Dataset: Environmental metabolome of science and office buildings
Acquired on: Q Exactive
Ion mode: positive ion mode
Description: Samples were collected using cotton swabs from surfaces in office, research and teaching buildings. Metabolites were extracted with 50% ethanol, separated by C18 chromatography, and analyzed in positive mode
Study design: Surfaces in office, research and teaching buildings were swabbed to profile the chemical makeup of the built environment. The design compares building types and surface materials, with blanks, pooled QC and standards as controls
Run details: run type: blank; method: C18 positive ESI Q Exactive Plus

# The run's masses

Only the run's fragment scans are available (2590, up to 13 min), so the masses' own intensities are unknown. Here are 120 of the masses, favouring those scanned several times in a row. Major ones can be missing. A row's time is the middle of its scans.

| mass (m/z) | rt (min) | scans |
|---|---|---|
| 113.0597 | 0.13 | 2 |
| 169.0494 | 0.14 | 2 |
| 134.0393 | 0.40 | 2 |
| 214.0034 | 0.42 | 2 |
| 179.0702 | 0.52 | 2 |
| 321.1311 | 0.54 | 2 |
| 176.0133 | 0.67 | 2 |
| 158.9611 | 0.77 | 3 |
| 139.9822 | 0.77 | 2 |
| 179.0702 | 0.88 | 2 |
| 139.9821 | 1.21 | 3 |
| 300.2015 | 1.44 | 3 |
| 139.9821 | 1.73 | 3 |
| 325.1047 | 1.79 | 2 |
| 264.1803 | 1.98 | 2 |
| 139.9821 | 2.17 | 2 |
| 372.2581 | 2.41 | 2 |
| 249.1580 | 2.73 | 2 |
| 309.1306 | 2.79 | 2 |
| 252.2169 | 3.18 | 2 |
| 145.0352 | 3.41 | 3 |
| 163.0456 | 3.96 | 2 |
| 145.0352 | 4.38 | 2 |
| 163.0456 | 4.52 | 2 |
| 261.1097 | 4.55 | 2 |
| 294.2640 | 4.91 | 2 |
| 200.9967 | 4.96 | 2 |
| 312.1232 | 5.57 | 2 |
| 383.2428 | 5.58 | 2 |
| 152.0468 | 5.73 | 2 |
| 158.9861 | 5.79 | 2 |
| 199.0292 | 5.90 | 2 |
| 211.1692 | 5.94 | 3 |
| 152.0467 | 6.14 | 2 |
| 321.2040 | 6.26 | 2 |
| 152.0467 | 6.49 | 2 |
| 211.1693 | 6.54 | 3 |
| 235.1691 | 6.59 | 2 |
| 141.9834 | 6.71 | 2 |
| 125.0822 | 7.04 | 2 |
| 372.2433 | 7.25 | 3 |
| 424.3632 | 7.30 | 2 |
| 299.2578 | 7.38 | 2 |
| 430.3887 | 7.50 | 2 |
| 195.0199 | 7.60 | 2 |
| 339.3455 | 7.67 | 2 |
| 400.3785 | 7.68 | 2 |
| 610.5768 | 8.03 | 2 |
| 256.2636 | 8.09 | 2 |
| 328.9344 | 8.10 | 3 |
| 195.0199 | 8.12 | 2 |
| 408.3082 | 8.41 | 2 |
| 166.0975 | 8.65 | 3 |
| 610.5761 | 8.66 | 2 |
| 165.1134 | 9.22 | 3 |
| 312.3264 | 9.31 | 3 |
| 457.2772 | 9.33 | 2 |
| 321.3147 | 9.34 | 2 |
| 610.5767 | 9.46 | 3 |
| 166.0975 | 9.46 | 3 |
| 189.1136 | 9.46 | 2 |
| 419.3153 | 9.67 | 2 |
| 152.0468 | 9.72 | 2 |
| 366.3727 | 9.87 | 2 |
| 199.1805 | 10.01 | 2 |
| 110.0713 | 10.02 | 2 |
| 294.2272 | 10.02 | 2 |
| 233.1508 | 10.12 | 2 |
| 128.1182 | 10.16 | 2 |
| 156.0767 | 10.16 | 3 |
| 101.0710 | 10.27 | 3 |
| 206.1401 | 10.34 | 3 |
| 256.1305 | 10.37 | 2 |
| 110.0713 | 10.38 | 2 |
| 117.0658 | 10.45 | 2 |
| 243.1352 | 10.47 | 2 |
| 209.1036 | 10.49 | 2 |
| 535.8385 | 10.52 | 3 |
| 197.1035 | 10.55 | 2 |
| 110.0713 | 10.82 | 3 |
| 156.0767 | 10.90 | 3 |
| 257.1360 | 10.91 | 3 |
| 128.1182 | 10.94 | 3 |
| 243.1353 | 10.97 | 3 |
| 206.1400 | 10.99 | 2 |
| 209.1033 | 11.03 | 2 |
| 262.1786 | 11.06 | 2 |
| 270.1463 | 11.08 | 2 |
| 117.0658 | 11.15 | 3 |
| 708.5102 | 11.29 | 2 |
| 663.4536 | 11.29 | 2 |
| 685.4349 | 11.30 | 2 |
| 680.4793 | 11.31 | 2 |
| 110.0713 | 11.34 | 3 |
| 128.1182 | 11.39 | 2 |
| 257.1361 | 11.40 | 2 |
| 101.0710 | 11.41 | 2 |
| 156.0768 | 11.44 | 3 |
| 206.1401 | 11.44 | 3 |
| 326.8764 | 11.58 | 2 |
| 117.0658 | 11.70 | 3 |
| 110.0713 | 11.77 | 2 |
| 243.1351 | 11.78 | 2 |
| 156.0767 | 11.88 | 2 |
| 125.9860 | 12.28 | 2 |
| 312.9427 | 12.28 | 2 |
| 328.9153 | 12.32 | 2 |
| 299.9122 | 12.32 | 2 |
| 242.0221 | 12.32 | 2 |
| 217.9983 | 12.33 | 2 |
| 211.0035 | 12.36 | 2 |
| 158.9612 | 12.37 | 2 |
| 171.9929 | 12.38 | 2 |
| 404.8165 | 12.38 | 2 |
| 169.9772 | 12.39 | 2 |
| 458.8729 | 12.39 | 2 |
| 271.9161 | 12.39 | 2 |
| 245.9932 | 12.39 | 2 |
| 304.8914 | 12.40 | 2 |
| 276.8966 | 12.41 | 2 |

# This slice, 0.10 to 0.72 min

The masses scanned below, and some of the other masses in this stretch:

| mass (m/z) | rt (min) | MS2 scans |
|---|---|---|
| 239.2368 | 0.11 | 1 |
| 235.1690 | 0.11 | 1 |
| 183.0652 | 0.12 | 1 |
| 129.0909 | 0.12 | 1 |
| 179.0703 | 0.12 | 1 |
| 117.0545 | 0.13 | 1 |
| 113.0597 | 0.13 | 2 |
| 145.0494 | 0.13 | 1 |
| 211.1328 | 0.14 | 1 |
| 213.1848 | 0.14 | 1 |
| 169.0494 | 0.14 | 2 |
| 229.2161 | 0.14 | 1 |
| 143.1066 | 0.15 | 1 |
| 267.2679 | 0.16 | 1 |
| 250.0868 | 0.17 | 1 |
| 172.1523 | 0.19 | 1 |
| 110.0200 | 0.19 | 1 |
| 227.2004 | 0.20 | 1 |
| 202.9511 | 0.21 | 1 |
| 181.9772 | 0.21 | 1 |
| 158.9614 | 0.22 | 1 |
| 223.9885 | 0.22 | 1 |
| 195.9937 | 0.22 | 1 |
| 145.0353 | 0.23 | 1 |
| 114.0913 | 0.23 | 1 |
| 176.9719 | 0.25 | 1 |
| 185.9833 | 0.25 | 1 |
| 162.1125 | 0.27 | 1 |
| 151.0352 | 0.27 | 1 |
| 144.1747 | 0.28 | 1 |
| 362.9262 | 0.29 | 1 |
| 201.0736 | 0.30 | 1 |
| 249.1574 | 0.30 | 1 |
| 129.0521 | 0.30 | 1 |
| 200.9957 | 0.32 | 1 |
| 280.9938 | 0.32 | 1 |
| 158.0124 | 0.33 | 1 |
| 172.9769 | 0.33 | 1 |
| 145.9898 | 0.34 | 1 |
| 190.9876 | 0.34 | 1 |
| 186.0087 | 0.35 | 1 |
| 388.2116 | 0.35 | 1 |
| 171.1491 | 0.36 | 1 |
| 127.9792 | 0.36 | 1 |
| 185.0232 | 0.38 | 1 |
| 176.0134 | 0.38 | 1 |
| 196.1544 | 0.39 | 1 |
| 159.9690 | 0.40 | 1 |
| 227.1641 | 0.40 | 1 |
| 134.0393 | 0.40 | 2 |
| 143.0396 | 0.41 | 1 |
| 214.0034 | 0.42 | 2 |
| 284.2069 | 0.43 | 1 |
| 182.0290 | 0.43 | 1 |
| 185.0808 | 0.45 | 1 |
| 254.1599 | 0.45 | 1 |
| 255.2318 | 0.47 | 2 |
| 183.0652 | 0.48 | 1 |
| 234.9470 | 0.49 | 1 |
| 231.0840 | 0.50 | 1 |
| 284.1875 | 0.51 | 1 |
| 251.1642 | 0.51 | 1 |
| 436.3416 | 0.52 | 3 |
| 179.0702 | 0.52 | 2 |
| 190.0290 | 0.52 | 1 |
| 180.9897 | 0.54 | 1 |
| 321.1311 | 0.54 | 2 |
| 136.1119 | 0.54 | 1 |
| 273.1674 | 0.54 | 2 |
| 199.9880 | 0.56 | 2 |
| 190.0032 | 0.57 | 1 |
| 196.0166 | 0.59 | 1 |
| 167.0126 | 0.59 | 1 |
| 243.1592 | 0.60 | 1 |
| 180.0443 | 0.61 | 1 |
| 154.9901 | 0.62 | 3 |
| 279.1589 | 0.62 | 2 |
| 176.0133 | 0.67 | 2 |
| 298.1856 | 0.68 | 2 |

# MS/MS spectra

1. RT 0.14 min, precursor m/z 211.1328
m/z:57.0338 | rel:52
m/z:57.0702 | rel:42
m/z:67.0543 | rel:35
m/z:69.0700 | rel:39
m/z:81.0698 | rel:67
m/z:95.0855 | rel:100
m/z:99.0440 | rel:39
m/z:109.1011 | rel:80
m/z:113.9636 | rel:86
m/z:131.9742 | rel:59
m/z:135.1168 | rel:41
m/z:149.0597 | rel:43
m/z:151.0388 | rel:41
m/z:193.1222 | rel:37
C12H19O3+; most likely C12H18O3 as [M+H]+. No structure assigned. (p = 0.98).
Peak assignments: 57.0338 C3H5O+ loss of C9H14O2 | 57.0702 C4H9+ loss of C8H10O3 | 67.0543 C5H7+ loss of C7H12O3 | 69.0700 C5H9+ loss of C7H10O3 | 81.0698 C6H9+ loss of C6H10O3 | 95.0855 C7H11+ loss of C5H8O3 | 99.0440 C5H7O2+ loss of C7H12O | 109.1011 C8H13+ loss of C4H6O3 | 135.1168 C10H15+ loss of C2H4O3 | 149.0597 C9H9O2+ | 193.1222 C12H17O2+ loss of H2O

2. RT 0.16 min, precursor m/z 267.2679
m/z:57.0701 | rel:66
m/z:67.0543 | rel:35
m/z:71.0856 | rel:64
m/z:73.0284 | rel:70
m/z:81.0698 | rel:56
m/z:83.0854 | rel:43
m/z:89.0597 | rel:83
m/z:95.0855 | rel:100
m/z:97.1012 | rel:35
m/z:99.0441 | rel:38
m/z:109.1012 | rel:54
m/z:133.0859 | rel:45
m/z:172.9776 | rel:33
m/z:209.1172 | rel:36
Composition C18H35O+; not identified further. (p = 1.00).
Peak assignments: 57.0701 C4H9+ | 67.0543 C5H7+ | 71.0856 C5H11+ loss of C13H24O | 81.0698 C6H9+ loss of C12H26O | 83.0854 C6H11+ loss of C12H24O | 95.0855 C7H11+ loss of C11H24O | 97.1012 C7H13+ loss of C11H22O | 109.1012 C8H13+ loss of C10H22O

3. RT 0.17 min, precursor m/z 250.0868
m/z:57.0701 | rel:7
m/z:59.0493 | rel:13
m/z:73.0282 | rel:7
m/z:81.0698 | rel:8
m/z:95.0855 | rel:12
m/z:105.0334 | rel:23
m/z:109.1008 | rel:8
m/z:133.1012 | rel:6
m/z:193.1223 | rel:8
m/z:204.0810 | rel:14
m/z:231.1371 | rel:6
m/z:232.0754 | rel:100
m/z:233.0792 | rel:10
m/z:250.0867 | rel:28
C16H12NO2+; most likely C16H11NO2 as [M+H]+. No structure assigned. (p = 0.97).
Peak assignments: 73.0282 C3H5O2+ loss of C13H7N | 105.0334 C7H5O+ loss of C9H7NO | 204.0810 C15H10N+ loss of CH2O2 | 232.0754 C16H10NO+ loss of H2O | 250.0867 C16H12NO2+ precursor

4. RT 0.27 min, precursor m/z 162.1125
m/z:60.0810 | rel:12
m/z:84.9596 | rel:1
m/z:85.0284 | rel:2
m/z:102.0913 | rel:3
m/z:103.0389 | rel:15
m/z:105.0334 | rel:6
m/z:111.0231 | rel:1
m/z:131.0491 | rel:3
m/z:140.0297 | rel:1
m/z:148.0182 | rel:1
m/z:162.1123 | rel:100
Composition C7H16NO3+; not identified further. (p = 1.00).
Peak assignments: 60.0810 C3H10N+ loss of C4H6O3 | 85.0284 C4H5O2+ | 102.0913 C5H12NO+ loss of C2H4O2 | 103.0389 C4H7O3+ loss of C3H9N | 162.1123 C7H16NO3+ precursor

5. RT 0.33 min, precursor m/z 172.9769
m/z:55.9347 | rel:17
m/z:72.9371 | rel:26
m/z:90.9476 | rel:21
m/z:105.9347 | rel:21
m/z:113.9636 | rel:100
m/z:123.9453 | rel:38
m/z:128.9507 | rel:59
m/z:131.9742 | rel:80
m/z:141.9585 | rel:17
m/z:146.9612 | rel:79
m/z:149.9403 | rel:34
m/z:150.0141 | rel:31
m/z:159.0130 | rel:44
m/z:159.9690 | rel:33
Likely inorganic or metal-containing ion. (p = 0.80)

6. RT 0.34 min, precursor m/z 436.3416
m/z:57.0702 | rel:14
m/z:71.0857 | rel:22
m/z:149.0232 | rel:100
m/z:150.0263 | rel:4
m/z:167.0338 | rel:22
C26H46NO4+; most likely C26H42O4 as [M+NH4]+. No structure assigned. (p = 0.93).
Structure candidates for C26H42O4 [M+NH4]+, most likely first: Dinonyl phthalate, CCCCCCCCCOC(=O)c1ccccc1C(=O)OCCCCCCCCC (0.11) | Octyl decyl phthalate, CCCCCCCCCCOC(=O)c1ccccc1C(=O)OCCCCCCCC (0.05) | 1-O-heptyl 2-O-undecyl benzene-1,2-dicarboxylate, CCCCCCCCCCCOC(=O)c1ccccc1C(=O)OCCCCCCC (0.04) | bis(2-ethylheptyl) benzene-1,2-dicarboxylate, CCCCCC(CC)COC(=O)c1ccccc1C(=O)OCC(CC)CCCCC (0.03) | something else (0.77)
Peak assignments: 57.0702 C4H9+ | 71.0857 C5H11+ | 149.0232 C8H5O3+ | 167.0338 C8H7O4+

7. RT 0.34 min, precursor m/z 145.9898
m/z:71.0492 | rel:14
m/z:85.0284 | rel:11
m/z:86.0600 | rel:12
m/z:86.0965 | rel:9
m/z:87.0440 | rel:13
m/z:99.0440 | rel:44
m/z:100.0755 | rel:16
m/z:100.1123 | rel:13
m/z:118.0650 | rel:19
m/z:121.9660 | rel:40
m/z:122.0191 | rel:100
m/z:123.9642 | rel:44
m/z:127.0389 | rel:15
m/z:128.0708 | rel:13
No formula scored well. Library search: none.

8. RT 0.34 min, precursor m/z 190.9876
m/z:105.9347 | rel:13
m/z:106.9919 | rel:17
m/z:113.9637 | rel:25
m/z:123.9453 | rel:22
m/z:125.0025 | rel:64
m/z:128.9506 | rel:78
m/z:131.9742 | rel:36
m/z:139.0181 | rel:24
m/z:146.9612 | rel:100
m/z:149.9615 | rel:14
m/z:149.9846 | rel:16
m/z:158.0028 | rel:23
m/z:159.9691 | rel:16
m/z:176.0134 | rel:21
Likely inorganic or metal-containing ion. (p = 0.80)

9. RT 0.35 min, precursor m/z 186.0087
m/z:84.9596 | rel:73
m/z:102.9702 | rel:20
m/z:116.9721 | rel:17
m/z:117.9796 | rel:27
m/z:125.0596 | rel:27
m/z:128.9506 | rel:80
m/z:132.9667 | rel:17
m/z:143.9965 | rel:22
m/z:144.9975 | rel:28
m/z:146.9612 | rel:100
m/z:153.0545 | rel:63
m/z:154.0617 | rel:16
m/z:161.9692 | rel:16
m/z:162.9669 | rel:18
Likely inorganic or metal-containing ion. A better scan would help confirm this. (p = 0.78)

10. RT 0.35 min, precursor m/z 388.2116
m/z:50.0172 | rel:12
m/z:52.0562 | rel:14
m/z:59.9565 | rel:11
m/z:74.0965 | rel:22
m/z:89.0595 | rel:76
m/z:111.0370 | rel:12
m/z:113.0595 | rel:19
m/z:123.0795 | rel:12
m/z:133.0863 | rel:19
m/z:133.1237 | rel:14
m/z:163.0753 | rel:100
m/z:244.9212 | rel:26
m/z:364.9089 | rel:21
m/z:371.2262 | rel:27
Best ion formula, uncertain: C22H30NO5+. The call may need more than this one scan. (p = 0.60).
Peak assignments: 113.0595 C6H9O2+ | 123.0795 C8H11O+ | 163.0753 C10H11O2+

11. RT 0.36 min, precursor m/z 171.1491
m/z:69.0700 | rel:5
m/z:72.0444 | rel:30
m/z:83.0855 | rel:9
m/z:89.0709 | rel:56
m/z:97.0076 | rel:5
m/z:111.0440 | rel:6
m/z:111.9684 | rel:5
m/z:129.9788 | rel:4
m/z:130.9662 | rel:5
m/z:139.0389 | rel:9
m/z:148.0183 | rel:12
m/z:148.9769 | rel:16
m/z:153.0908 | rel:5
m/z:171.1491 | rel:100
Tentatively 3-Cyclohexyl-1,1-dimethylurea, CN(C)C(=O)NC1CCCCC1 or a related isomer (C9H18N2O, [M+H]+). (p = 0.55).
Structure candidates for C9H18N2O [M+H]+, most likely first: 3-Cyclohexyl-1,1-dimethylurea, CN(C)C(=O)NC1CCCCC1 (0.47) | something else (0.53)
Peak assignments: 69.0700 C5H9+ loss of C4H10N2O | 72.0444 C3H6NO+ loss of C6H13N | 83.0855 C6H11+ loss of C3H8N2O | 89.0709 C3H9N2O+ loss of C6H10 | 171.1491 C9H19N2O+ precursor

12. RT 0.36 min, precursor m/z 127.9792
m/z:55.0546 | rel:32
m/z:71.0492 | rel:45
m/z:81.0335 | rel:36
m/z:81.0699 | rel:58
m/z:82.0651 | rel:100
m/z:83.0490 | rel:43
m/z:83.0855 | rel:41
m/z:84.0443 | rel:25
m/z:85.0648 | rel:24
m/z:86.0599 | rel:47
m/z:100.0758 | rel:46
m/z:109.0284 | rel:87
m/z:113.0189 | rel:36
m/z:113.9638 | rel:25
No formula scored well. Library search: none.

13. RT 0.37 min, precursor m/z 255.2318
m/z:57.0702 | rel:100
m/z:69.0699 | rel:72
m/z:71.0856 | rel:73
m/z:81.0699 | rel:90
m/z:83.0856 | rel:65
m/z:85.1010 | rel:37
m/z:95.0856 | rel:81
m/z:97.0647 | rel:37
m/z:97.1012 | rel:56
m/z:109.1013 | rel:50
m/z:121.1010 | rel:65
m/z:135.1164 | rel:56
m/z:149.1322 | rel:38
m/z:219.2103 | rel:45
Composition C16H31O2+; not identified further. (p = 1.00). Class: Fatty Acyls.
Peak assignments: 57.0702 C4H9+ loss of C12H22O2 | 69.0699 C5H9+ loss of C11H22O2 | 71.0856 C5H11+ loss of C11H20O2 | 81.0699 C6H9+ loss of C10H22O2 | 83.0856 C6H11+ loss of C10H20O2 | 85.1010 C6H13+ loss of C10H18O2 | 95.0856 C7H11+ loss of C9H20O2 | 97.0647 C6H9O+ loss of C10H22O | 97.1012 C7H13+ loss of C9H18O2 | 109.1013 C8H13+ loss of C8H18O2 | 121.1010 C9H13+ | 135.1164 C10H15+ | 219.2103 C16H27+ loss of 2 H2O

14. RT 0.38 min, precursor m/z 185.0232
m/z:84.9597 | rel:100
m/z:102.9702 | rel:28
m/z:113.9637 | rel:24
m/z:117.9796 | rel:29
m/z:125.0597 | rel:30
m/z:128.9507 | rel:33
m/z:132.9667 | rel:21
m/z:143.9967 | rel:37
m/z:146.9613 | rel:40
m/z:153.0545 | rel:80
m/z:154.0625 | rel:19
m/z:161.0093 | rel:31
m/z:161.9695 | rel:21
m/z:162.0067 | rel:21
Reads as calcium adduct ion (CaC5H9N2O3+). A better scan would help confirm this. (p = 0.91)

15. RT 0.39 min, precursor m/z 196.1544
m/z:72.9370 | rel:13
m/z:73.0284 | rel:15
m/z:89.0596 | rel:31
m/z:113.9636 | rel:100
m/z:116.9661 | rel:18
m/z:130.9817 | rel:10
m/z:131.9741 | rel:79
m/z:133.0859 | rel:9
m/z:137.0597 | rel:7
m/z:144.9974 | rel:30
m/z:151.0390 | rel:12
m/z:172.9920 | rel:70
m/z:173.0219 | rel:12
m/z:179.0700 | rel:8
C8H22NO4+; most likely C8H18O4 as [M+NH4]+. No structure assigned. Much of the strong signal is not assigned to this ion.

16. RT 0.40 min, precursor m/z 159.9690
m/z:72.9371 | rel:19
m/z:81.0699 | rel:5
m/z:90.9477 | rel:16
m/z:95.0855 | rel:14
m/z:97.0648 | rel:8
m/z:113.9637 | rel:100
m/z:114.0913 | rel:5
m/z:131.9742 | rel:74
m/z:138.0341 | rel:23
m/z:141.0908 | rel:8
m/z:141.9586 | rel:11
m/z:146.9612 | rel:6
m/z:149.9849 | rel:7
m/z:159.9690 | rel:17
Reads as iron adduct ion (FeC3H6NO3+). (p = 0.97)

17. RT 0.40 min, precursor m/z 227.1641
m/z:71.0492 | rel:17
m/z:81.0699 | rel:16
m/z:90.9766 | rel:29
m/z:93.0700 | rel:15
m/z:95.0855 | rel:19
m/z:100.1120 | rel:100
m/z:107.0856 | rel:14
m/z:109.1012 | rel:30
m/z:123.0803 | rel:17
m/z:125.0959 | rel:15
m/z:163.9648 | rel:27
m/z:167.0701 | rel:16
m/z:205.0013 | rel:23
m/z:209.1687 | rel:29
C13H23O3+; most likely C13H22O3 as [M+H]+. No structure assigned.

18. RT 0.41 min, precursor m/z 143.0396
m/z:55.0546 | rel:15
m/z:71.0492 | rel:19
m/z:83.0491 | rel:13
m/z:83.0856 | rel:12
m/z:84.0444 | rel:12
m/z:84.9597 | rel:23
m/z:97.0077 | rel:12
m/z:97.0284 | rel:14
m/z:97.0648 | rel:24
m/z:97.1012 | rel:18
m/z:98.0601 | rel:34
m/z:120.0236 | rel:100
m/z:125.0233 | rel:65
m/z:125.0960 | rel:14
Low-mass fragments fit 98.0601 C5H8NO+, 97.0648 C6H9O+, 84.0444 C4H6NO+, 83.0491 C5H7O+, 71.0492 C4H7O+. No formula scored well. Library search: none.

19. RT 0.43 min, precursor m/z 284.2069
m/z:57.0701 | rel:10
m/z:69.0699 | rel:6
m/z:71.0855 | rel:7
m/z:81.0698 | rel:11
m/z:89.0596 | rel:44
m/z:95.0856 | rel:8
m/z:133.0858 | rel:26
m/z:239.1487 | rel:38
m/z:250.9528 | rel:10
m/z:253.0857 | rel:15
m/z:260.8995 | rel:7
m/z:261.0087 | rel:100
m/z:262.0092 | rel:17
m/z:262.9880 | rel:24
Composition C12H30NO6+; not identified further. A better scan would help confirm this.

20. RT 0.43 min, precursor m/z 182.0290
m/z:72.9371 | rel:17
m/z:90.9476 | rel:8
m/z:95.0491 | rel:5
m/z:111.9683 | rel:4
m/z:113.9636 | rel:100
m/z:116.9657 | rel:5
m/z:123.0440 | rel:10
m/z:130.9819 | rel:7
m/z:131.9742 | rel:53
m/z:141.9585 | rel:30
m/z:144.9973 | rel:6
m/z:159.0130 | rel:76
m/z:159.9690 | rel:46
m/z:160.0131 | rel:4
No formula scored well. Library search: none.

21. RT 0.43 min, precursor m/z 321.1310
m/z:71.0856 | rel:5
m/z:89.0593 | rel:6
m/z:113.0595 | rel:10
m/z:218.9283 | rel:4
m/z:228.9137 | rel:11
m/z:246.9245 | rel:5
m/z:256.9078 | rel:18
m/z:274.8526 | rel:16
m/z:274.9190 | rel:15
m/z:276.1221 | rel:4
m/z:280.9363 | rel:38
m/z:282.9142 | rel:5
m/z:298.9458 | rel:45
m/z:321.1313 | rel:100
Best ion formula, uncertain: C12H26KO7+. This ion alone may not settle the call. Much of the strong signal is not assigned to this ion.

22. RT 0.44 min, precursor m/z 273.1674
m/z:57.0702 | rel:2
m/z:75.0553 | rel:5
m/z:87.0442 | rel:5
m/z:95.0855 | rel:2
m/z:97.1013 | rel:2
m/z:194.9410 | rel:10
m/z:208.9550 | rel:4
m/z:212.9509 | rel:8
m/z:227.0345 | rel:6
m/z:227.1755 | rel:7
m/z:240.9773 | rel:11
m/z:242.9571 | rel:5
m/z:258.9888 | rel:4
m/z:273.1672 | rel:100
Low-mass fragments fit 97.1013 C7H13+, 95.0855 C7H11+, 75.0553 C2H7N2O+, 57.0702 C4H9+. No formula scored well. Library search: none.

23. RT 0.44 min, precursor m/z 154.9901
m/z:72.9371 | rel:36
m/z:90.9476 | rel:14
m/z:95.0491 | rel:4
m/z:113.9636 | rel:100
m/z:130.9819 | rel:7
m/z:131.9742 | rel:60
Likely inorganic or metal-containing ion. (p = 0.80)

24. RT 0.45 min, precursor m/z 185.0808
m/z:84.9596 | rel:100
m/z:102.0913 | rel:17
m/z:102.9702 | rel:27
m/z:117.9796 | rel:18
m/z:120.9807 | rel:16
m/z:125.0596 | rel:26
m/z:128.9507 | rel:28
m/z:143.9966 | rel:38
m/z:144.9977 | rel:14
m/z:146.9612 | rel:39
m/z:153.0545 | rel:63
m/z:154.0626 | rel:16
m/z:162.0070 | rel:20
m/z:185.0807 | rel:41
Composition C9H13O4+; not identified further. A better scan would help confirm this. Much of the strong signal is not assigned to this ion.

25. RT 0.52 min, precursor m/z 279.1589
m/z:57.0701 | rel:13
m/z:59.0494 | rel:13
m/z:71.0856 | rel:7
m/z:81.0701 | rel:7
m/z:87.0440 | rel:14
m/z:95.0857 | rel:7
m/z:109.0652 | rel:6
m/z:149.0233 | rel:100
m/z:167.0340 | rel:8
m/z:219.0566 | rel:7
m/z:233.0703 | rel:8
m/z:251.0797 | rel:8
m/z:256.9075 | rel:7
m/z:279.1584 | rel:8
C16H23O4+; most likely C16H22O4 as [M+H]+. No structure assigned. (p = 0.79). Class: Benzene and substituted derivatives.
Structure candidates for C16H22O4 [M+H]+, most likely first: Octyl hydrogen phthalate, CCCCCCCCOC(=O)c1ccccc1C(=O)O (0.25) | MEHP, CCCCC(CC)COC(=O)c1ccccc1C(=O)O (0.07) | Diisobutyl phthalate, CC(C)COC(=O)c1ccccc1C(=O)OCC(C)C (0.06) | something else (0.62)
Peak assignments: 57.0701 C4H9+ | 59.0494 C3H7O+ | 71.0856 C5H11+ | 81.0701 C6H9+ loss of C10H14O4 | 87.0440 C4H7O2+ loss of C12H16O2 | 95.0857 C7H11+ loss of C9H12O4 | 109.0652 C7H9O+ loss of C9H14O3 | 149.0233 C8H5O3+ loss of C8H18O | 167.0340 C8H7O4+ loss of C8H16 | 279.1584 C16H23O4+ precursor

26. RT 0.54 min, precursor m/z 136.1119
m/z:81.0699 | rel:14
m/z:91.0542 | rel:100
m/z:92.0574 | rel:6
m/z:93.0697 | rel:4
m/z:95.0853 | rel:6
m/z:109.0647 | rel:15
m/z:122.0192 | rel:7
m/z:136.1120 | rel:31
Composition C9H14N+; not identified further. (p = 1.00).
Peak assignments: 81.0699 C6H9+ loss of C3H5N | 91.0542 C7H7+ loss of C2H7N | 93.0697 C7H9+ loss of C2H5N | 95.0853 C7H11+ loss of C2H3N | 136.1120 C9H14N+ precursor

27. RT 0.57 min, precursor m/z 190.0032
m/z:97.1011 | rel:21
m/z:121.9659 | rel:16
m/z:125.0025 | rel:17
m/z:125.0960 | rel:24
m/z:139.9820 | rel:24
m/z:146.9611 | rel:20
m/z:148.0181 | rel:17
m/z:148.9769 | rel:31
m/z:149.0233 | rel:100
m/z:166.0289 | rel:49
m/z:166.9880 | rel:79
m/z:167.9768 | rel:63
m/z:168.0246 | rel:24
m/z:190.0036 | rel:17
Likely inorganic or metal-containing ion. A better scan would help confirm this. (p = 0.78)

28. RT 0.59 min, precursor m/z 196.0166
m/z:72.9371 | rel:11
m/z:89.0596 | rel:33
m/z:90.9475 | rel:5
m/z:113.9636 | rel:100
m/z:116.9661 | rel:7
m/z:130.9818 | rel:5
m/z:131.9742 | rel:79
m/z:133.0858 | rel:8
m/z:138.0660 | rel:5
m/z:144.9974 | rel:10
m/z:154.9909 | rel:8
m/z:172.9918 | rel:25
Likely metal adduct ion. (p = 0.68)

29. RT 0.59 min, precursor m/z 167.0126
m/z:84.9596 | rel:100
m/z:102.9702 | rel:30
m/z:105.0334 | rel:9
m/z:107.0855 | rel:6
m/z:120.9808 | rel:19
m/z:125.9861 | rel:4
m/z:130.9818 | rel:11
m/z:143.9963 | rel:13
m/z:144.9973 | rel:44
Likely inorganic or metal-containing ion. A better scan would help confirm this. (p = 0.78)

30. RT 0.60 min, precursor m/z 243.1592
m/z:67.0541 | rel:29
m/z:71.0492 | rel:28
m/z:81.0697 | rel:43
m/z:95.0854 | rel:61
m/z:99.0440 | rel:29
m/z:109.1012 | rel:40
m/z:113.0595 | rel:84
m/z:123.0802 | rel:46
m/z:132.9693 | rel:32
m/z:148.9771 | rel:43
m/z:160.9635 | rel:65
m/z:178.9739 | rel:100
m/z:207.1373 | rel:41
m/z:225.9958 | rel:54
Best ion formula, uncertain: C13H23O4+. A better scan would help confirm this. (p = 0.85).
Peak assignments: 67.0541 C5H7+ loss of C8H16O4 | 71.0492 C4H7O+ loss of C9H16O3 | 81.0697 C6H9+ loss of C7H14O4 | 95.0854 C7H11+ loss of C6H12O4 | 99.0440 C5H7O2+ loss of C8H16O2 | 109.1012 C8H13+ loss of C5H10O4 | 113.0595 C6H9O2+ loss of C7H14O2 | 123.0802 C8H11O+ loss of C5H12O3 | 207.1373 C13H19O2+ loss of 2 H2O

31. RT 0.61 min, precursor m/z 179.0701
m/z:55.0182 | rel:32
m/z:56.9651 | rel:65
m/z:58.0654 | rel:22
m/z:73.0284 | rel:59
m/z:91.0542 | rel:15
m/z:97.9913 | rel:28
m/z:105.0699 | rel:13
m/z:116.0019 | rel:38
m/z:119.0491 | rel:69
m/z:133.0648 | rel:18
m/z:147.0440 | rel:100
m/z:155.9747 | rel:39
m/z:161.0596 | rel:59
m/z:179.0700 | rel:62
Precursor loses H2O to 161.0596, CH4O to 147.0440, CH2O2 to 133.0648, C2H4O2 to 119.0491. Low-mass fragments fit 105.0699 C8H9+, 91.0542 C7H7+, 73.0284 C3H5O2+, 58.0654 C3H8N+, 55.0182 C3H3O+. Possible markers: 91.0542 (benzyl or tropylium). No formula scored well. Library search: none.

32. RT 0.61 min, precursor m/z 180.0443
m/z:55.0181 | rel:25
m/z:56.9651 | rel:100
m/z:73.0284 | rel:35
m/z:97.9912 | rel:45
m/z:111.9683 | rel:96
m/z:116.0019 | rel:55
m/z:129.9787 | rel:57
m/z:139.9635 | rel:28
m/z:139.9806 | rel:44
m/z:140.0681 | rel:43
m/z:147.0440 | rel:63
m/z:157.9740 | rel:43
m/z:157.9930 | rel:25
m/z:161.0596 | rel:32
Low-mass fragments fit 73.0284 C3H5O2+, 55.0181 C3H3O+. No formula scored well. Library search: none.

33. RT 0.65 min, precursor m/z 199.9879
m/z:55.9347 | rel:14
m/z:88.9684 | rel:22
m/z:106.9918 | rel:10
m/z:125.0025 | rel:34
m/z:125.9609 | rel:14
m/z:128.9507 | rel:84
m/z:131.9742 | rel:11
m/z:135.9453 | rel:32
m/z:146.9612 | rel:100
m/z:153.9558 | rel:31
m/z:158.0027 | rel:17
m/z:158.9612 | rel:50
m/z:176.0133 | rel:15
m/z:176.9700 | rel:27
Reads as iron adduct ion (FeC5H8N2O3+). (p = 0.95)

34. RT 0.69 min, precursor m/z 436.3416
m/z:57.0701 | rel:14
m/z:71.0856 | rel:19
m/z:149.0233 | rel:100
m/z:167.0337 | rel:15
C26H46NO4+; most likely C26H42O4 as [M+NH4]+. No structure assigned. (p = 0.92). Class: Benzene and substituted derivatives.
Structure candidates for C26H42O4 [M+NH4]+, most likely first: Dinonyl phthalate, CCCCCCCCCOC(=O)c1ccccc1C(=O)OCCCCCCCCC (0.11) | Octyl decyl phthalate, CCCCCCCCCCOC(=O)c1ccccc1C(=O)OCCCCCCCC (0.05) | 1-O-heptyl 2-O-undecyl benzene-1,2-dicarboxylate, CCCCCCCCCCCOC(=O)c1ccccc1C(=O)OCCCCCCC (0.04) | bis(2-ethylheptyl) benzene-1,2-dicarboxylate, CCCCCC(CC)COC(=O)c1ccccc1C(=O)OCC(CC)CCCCC (0.03) | something else (0.77)
Peak assignments: 57.0701 C4H9+ | 71.0856 C5H11+ | 149.0233 C8H5O3+ | 167.0337 C8H7O4+

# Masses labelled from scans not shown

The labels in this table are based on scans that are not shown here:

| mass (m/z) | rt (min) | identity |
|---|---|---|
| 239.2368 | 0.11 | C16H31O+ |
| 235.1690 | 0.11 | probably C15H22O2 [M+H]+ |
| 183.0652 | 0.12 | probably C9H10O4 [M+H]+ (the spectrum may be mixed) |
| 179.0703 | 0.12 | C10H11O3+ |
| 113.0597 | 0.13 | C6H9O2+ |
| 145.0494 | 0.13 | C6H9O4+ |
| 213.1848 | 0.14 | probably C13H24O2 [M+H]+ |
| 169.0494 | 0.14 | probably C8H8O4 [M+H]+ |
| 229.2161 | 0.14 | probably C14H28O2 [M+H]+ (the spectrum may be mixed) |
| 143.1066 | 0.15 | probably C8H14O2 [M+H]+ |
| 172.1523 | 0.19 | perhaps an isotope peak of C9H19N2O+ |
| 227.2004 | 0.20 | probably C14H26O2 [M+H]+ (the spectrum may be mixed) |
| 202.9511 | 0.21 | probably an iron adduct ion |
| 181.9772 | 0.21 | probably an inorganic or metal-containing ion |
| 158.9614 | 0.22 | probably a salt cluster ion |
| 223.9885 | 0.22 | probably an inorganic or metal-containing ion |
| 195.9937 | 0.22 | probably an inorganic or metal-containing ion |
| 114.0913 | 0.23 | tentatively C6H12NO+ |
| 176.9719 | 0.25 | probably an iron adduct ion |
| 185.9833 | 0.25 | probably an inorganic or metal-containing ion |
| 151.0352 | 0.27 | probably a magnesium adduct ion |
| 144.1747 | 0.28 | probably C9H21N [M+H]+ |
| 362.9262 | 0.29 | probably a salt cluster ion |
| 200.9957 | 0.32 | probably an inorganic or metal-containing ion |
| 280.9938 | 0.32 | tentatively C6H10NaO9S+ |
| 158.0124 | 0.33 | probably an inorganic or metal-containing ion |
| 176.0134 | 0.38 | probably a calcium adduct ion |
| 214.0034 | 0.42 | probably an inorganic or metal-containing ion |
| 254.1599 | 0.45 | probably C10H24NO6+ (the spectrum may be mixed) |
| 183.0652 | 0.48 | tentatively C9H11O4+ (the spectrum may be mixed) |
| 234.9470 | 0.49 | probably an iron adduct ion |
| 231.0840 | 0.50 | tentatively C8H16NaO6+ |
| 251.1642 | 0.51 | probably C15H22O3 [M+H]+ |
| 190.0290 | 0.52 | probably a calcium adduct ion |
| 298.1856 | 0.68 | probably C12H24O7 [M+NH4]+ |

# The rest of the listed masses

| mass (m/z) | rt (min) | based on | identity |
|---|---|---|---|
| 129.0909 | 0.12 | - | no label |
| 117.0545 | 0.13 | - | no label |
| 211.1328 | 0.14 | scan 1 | probably C12H18O3 [M+H]+ |
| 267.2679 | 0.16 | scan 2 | C18H35O+ |
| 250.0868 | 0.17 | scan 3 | probably C16H11NO2 [M+H]+ |
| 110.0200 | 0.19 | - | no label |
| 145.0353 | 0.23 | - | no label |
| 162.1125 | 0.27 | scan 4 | C7H16NO3+ |
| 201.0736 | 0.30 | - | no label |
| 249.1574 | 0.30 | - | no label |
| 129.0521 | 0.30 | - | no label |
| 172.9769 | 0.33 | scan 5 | probably an inorganic or metal-containing ion |
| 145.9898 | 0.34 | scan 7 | no label |
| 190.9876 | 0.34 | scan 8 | probably an inorganic or metal-containing ion |
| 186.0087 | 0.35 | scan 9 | probably an inorganic or metal-containing ion |
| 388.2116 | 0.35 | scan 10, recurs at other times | tentatively C22H30NO5+ (perhaps background, or a peak's tail) |
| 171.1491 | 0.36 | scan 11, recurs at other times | tentatively 3-Cyclohexyl-1,1-dimethylurea or an isomer, C9H18N2O [M+H]+ (perhaps background, or a peak's tail) |
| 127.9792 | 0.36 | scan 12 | no label |
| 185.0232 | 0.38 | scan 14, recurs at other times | probably a calcium adduct ion (perhaps background, or a peak's tail) |
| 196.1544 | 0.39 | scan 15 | probably C8H18O4 [M+NH4]+ (the spectrum may be mixed) |
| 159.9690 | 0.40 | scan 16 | probably an iron adduct ion |
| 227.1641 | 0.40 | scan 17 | probably C13H22O3 [M+H]+ |
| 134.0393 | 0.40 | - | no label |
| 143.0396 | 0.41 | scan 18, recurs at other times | no label (perhaps background, or a peak's tail) |
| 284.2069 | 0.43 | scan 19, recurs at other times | probably C12H30NO6+ (perhaps background, or a peak's tail) |
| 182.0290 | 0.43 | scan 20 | no label |
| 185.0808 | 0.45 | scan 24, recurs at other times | probably C9H13O4+ (the spectrum may be mixed) (perhaps background, or a peak's tail) |
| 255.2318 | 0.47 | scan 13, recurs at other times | C16H31O2+ (perhaps background, or a peak's tail) |
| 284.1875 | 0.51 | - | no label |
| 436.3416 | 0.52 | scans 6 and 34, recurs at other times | probably C26H42O4 [M+NH4]+ (perhaps background, or a peak's tail) |
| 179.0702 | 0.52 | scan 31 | no label |
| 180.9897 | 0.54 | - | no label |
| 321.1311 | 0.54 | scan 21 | tentatively C12H26KO7+ (the spectrum may be mixed) |
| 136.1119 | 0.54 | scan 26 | C9H14N+ |
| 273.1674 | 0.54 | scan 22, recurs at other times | no label (perhaps background, or a peak's tail) |
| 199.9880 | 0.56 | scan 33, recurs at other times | probably an iron adduct ion (perhaps background, or a peak's tail) |
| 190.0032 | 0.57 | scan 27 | probably an inorganic or metal-containing ion |
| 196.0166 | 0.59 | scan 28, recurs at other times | probably a metal adduct ion (perhaps background, or a peak's tail) |
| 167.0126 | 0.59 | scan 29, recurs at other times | probably an inorganic or metal-containing ion (perhaps background, or a peak's tail) |
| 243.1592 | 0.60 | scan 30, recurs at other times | tentatively C13H23O4+ (perhaps background, or a peak's tail) |
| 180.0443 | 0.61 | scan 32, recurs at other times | no label (perhaps background, or a peak's tail) |
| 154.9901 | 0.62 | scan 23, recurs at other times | probably an inorganic or metal-containing ion (perhaps background, or a peak's tail) |
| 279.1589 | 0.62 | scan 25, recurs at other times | probably C16H22O4 [M+H]+ (perhaps background, or a peak's tail) |
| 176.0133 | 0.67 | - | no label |